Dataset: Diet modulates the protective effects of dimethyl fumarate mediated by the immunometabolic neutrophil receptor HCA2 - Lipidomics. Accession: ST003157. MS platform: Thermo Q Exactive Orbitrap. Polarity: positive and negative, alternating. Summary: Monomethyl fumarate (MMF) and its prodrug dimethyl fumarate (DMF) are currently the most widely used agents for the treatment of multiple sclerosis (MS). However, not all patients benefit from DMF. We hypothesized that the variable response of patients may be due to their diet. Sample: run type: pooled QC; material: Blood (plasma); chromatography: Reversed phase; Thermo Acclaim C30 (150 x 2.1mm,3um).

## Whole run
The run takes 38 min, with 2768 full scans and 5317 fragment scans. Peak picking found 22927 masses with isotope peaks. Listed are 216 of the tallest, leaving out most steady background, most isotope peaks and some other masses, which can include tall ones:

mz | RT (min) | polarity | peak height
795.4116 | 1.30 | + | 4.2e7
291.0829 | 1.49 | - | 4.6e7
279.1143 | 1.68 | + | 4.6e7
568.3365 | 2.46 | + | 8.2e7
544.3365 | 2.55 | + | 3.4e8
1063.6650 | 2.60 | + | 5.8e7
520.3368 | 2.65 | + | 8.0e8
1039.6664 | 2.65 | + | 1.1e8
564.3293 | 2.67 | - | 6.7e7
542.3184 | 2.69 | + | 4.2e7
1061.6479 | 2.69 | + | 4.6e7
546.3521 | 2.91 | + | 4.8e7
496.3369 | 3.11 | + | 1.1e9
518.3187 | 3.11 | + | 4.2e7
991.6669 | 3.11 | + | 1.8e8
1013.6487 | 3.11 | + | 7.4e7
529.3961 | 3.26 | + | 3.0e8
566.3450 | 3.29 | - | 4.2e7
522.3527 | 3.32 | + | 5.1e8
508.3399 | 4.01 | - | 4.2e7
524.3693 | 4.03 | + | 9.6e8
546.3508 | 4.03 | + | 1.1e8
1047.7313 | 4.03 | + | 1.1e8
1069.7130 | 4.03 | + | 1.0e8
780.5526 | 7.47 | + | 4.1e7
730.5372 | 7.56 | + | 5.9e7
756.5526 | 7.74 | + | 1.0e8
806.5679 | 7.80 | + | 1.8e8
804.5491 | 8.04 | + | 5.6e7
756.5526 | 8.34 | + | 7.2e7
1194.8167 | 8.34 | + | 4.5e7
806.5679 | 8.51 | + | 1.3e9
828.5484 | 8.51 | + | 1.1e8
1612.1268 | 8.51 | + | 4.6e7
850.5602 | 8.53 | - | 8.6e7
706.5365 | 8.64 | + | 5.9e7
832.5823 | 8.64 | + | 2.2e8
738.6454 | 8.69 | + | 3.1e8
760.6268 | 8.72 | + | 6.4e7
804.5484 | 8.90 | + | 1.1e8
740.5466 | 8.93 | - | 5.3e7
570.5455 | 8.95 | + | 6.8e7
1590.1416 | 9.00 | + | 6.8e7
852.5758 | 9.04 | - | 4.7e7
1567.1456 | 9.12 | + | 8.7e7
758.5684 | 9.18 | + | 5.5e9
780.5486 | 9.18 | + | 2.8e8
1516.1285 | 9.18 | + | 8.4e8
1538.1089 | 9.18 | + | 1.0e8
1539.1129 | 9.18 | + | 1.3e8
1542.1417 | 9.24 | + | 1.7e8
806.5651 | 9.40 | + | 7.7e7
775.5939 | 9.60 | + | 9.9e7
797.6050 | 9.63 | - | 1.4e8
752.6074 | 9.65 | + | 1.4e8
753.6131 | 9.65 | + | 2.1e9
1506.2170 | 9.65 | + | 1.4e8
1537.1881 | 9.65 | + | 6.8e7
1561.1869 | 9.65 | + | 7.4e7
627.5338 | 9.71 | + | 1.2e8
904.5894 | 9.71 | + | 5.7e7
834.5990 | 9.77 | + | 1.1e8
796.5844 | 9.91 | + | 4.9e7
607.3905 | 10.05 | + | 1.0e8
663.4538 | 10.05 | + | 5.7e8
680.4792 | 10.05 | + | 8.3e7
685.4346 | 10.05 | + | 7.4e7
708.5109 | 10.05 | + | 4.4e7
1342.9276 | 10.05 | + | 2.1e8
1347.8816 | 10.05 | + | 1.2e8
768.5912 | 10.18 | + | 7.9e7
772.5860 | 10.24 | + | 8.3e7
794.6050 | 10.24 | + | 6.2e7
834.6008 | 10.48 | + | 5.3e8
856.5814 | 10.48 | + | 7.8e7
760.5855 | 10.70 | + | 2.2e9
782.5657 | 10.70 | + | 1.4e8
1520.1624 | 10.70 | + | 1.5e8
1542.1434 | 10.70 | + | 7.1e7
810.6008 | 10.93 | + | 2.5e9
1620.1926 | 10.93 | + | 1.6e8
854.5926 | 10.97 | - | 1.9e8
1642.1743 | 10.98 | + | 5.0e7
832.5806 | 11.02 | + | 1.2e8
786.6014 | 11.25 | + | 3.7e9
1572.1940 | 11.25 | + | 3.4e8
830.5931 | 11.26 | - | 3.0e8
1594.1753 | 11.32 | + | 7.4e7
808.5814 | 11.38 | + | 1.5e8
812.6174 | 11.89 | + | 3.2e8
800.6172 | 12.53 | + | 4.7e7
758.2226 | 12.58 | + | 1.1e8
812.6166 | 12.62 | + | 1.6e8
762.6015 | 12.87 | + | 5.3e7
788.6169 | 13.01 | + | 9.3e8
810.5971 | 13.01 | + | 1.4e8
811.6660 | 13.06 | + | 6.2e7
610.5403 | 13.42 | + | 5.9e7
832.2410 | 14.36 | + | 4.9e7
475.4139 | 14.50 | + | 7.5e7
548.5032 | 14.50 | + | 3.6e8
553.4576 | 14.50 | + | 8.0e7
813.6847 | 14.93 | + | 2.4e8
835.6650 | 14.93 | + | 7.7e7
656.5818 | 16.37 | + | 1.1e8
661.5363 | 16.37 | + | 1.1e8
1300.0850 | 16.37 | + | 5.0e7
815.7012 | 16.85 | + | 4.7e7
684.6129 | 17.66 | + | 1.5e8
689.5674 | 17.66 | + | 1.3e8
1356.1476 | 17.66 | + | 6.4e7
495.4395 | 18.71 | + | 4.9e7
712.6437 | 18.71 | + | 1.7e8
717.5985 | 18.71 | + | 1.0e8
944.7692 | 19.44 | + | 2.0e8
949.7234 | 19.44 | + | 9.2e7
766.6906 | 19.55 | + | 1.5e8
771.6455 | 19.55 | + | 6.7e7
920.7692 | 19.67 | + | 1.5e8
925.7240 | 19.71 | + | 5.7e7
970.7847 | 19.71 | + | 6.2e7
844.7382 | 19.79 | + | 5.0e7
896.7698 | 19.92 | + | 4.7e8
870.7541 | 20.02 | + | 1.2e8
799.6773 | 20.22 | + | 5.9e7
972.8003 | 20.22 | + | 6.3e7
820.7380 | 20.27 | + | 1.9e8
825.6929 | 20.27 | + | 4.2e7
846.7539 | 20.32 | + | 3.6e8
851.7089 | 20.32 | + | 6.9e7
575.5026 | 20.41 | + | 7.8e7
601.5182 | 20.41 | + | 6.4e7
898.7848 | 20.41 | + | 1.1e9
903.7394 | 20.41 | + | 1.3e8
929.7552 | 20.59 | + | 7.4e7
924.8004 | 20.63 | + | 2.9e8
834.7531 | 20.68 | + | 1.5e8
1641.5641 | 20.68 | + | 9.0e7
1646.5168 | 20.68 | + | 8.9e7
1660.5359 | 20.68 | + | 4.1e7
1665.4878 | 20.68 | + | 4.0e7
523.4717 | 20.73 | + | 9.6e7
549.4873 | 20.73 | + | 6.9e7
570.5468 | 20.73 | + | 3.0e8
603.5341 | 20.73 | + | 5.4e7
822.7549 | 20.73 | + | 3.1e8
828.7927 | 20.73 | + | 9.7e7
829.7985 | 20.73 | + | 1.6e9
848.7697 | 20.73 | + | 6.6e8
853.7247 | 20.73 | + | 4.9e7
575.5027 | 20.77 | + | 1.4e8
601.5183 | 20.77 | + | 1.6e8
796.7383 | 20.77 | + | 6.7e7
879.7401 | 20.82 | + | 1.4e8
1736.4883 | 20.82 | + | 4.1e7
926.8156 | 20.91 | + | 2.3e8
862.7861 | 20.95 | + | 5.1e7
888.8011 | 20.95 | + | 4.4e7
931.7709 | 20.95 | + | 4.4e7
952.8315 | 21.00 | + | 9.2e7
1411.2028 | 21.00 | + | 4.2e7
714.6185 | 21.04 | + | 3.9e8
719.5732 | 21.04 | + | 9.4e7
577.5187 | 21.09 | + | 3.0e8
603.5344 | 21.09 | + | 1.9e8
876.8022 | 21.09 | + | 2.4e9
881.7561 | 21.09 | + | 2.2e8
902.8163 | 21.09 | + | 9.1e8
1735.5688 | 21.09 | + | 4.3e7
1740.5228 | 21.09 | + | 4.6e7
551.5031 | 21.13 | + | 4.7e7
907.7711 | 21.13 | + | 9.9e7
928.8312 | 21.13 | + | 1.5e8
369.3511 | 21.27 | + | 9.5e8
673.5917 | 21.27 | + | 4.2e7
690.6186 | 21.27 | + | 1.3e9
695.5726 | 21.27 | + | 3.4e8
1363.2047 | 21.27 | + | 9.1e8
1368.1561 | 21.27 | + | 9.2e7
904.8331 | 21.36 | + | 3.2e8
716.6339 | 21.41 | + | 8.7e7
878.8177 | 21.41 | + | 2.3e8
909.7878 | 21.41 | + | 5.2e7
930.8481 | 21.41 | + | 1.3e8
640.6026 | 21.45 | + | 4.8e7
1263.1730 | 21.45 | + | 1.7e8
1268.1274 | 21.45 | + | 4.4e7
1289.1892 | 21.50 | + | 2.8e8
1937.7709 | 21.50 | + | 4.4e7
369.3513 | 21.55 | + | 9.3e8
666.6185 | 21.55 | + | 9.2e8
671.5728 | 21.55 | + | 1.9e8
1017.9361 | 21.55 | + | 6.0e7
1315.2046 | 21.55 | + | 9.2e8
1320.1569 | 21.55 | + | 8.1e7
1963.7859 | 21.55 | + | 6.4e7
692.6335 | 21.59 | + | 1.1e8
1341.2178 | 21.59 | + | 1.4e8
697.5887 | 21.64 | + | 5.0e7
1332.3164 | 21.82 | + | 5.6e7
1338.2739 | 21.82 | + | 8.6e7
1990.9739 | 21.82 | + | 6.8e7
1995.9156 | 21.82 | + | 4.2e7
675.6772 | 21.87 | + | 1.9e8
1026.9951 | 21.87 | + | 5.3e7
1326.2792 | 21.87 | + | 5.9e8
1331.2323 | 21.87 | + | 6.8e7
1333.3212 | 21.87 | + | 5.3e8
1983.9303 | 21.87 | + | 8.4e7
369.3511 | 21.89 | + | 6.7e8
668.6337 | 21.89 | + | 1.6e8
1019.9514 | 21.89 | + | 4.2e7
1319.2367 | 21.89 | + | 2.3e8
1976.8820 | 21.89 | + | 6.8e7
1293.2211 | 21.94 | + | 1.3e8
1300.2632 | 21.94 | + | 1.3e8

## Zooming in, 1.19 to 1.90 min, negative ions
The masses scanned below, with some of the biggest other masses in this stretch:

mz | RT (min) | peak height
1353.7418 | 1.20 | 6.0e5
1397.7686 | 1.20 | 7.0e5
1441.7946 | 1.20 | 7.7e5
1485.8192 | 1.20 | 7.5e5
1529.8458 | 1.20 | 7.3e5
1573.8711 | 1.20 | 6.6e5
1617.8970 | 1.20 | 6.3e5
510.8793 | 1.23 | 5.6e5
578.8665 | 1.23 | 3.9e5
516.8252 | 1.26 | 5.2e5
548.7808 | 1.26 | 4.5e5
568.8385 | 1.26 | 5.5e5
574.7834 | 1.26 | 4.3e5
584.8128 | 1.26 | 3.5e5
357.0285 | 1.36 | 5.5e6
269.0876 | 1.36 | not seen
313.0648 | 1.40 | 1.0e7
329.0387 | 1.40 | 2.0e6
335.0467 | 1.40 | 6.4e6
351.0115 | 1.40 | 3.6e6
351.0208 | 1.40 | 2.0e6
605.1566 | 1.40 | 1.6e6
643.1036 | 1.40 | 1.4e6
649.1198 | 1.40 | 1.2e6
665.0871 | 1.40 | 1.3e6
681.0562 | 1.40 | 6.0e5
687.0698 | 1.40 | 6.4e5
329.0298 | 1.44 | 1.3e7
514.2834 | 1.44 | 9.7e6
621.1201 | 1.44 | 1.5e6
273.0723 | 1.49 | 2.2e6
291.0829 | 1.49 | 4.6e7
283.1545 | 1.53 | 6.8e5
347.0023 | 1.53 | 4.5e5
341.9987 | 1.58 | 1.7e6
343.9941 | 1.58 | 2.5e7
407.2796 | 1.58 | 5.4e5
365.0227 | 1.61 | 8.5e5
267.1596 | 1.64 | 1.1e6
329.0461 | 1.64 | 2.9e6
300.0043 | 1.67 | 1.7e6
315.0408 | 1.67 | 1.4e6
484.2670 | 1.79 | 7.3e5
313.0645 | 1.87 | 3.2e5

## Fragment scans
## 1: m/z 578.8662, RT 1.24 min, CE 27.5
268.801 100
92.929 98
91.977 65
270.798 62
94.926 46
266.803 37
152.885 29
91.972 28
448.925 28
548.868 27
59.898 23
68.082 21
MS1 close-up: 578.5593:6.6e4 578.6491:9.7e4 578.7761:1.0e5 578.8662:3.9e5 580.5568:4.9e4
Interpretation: Likely inorganic or metal-containing ion. (p = 0.80)

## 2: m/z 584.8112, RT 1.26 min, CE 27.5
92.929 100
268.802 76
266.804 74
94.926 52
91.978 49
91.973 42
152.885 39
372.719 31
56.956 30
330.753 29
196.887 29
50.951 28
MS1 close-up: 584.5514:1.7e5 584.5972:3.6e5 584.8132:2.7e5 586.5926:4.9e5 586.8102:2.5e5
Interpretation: Likely inorganic or metal-containing ion. (p = 0.80) The spectrum may be mixed.

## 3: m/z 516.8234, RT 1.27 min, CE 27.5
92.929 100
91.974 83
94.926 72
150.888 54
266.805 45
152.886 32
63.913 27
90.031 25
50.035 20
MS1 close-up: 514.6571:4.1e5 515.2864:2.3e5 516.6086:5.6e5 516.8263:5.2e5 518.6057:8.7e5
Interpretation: Likely inorganic or metal-containing ion. (p = 0.80) The spectrum may be mixed.

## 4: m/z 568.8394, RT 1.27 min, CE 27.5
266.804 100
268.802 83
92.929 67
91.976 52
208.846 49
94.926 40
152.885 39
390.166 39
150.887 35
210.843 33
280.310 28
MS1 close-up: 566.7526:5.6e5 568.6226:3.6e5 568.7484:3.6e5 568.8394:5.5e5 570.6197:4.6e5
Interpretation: Likely inorganic or metal-containing ion. (p = 0.80) The spectrum may be mixed.

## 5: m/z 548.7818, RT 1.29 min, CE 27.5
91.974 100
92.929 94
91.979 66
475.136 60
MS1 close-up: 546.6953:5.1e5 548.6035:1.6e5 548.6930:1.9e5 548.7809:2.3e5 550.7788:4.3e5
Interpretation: Likely inorganic or metal-containing ion. (p = 0.65) The spectrum may be mixed.

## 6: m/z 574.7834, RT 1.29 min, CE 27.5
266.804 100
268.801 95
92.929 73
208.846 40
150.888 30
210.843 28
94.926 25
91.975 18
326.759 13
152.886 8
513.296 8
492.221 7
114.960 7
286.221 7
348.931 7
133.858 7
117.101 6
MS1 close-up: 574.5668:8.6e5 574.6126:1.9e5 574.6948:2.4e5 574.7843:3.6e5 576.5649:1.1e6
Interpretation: Likely inorganic or metal-containing ion. (p = 0.80) The spectrum may be mixed.

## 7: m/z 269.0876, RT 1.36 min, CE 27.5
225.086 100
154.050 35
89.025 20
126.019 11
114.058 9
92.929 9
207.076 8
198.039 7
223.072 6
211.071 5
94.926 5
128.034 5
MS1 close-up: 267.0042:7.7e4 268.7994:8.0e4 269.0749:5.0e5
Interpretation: Best ion formula, uncertain: C9H17O9-. A better scan would help confirm this.

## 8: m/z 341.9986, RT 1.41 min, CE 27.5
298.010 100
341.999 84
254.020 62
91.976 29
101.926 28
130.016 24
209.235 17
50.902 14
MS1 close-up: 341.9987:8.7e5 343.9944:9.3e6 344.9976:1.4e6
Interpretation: Ranked ion formulas (unconfirmed): C13H13BrNO5- 0.21. Precursor loses CO2 to 298.010.

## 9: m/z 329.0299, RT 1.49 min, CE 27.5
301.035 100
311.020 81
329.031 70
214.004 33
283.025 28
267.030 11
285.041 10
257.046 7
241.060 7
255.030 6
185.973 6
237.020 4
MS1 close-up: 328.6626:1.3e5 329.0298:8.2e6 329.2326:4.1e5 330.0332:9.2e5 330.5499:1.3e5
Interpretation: Ion formula C16H9O8-; adduct and structure open. A better scan would help confirm this. (p = 0.93)

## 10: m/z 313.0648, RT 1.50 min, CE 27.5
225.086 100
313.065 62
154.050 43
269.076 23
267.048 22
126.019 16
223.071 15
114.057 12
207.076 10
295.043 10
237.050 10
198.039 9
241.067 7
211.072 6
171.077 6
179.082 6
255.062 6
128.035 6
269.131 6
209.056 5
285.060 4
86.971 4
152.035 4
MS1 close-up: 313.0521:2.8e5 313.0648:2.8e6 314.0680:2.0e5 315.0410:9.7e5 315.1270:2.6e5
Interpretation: Likely EDTA, O=C(O)CN(CCN(CC(=O)O)CC(=O)O)CC(=O)O (C10H16N2O8, [M+Na-2H]-). (p = 0.85) Likely class: Carboxylic acids and derivatives. This ion alone may not settle the call.

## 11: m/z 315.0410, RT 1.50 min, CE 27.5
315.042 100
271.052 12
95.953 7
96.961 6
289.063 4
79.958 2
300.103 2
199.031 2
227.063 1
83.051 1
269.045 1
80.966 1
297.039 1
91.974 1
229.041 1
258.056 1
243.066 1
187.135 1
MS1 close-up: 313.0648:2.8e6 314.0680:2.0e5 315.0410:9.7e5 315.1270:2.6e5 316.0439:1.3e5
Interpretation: Ranked ion formulas (unconfirmed): C9H17O8P2- 0.49; C10H11N4O6S- 0.14. Precursor loses CO2 to 271.052.

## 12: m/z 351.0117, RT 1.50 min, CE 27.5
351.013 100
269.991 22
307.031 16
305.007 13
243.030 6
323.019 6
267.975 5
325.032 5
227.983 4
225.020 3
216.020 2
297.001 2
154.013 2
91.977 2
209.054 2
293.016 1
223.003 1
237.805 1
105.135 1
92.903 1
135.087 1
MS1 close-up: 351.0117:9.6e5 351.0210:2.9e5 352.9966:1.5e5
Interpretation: Ion formula C16H8NaO8-; adduct and structure open. This ion alone may not settle the call.

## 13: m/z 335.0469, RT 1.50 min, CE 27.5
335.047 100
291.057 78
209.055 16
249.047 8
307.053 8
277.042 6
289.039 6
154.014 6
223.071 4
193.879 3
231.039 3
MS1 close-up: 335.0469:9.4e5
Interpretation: Precursor loses CO to 307.053, CO2 to 291.057, C3H2O3 to 249.047.

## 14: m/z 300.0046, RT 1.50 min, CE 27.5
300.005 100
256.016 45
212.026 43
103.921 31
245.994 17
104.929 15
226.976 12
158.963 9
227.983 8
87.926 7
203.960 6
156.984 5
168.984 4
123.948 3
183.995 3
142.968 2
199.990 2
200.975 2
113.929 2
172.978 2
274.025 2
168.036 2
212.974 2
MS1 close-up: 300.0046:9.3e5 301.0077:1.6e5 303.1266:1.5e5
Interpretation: Likely inorganic or metal-containing ion. (p = 0.80)

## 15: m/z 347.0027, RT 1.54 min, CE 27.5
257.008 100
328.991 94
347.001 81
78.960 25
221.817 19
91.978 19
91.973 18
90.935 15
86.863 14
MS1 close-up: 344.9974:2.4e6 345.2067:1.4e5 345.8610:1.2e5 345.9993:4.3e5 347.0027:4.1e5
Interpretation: Ranked ion formulas (unconfirmed): C8H12O13P- 0.80; C11H13N2O5P2S- 0.19. If right, neutral C8H13O13P, [M-H]-.

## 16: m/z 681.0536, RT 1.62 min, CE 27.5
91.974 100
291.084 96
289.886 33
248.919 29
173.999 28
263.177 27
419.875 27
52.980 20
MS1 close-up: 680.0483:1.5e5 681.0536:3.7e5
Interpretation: Likely inorganic or metal-containing ion. (p = 0.65)

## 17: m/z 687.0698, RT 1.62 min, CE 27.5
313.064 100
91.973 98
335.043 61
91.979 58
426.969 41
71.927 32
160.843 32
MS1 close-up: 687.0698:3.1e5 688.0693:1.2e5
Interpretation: Likely inorganic or metal-containing ion. (p = 0.65)

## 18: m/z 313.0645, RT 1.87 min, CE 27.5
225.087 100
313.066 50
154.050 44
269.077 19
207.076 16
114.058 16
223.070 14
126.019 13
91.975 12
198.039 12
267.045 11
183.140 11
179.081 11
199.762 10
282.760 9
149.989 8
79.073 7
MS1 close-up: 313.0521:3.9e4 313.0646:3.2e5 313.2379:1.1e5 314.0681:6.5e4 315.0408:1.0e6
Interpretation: Likely EDTA, O=C(O)CN(CCN(CC(=O)O)CC(=O)O)CC(=O)O (C10H16N2O8, [M+Na-2H]-). (p = 0.84) Likely class: Carboxylic acids and derivatives. This ion alone may not settle the call.

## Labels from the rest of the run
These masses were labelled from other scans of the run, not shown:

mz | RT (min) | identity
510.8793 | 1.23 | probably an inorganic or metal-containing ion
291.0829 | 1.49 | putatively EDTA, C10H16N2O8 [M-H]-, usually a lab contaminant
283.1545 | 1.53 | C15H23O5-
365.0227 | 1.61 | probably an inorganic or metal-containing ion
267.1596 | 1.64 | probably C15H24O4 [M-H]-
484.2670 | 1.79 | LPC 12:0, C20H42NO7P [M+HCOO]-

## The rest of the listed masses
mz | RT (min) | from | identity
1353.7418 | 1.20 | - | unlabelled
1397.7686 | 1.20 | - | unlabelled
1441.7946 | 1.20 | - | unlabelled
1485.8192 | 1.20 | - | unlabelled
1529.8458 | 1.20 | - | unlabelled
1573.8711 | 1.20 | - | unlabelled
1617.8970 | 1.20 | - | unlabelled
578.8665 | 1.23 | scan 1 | probably an inorganic or metal-containing ion
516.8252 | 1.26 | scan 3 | probably an inorganic or metal-containing ion
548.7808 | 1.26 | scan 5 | probably an inorganic or metal-containing ion
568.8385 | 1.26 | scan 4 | probably an inorganic or metal-containing ion
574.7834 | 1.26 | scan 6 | probably an inorganic or metal-containing ion
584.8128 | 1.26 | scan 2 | probably an inorganic or metal-containing ion
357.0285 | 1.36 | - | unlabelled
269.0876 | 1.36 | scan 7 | tentatively C9H17O9- (not in the survey scan, so doubtful)
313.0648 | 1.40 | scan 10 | likely EDTA, C10H16N2O8 [M+Na-2H]-, usually a lab contaminant
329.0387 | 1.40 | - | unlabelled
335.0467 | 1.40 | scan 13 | unlabelled
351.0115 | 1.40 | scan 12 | probably C16H8NaO8-
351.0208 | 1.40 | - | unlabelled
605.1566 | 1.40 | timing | probably [2M+Na-2H]- of the molecule that gives 313.0648 (likely EDTA), usually a lab contaminant
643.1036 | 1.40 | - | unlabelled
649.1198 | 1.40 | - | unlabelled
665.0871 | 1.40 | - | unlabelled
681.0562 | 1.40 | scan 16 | probably an inorganic or metal-containing ion
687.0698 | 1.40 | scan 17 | probably an inorganic or metal-containing ion
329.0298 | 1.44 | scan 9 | probably C16H9O8-
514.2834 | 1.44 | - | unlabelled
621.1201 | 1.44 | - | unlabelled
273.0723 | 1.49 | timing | probably [M-H-H2O]- of the molecule that gives 291.0829 (putatively EDTA), usually a lab contaminant
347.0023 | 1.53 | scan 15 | unlabelled
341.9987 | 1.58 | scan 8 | unlabelled
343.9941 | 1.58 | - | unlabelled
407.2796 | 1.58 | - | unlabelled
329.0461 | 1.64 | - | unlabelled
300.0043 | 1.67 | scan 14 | probably an inorganic or metal-containing ion
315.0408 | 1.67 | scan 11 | unlabelled
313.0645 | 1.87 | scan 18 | likely EDTA, C10H16N2O8 [M+Na-2H]-, usually a lab contaminant

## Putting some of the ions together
- At 1.40 min, 2 masses probably come from one molecule, likely EDTA (C10H16N2O8), usually a lab contaminant: 313.0648 [M+Na-2H]- and 605.1566 [2M+Na-2H]-.
- At 1.49 min, 2 masses probably come from one molecule, putatively EDTA (C10H16N2O8), usually a lab contaminant: 291.0829 [M-H]- and 273.0723 [M-H-H2O]-.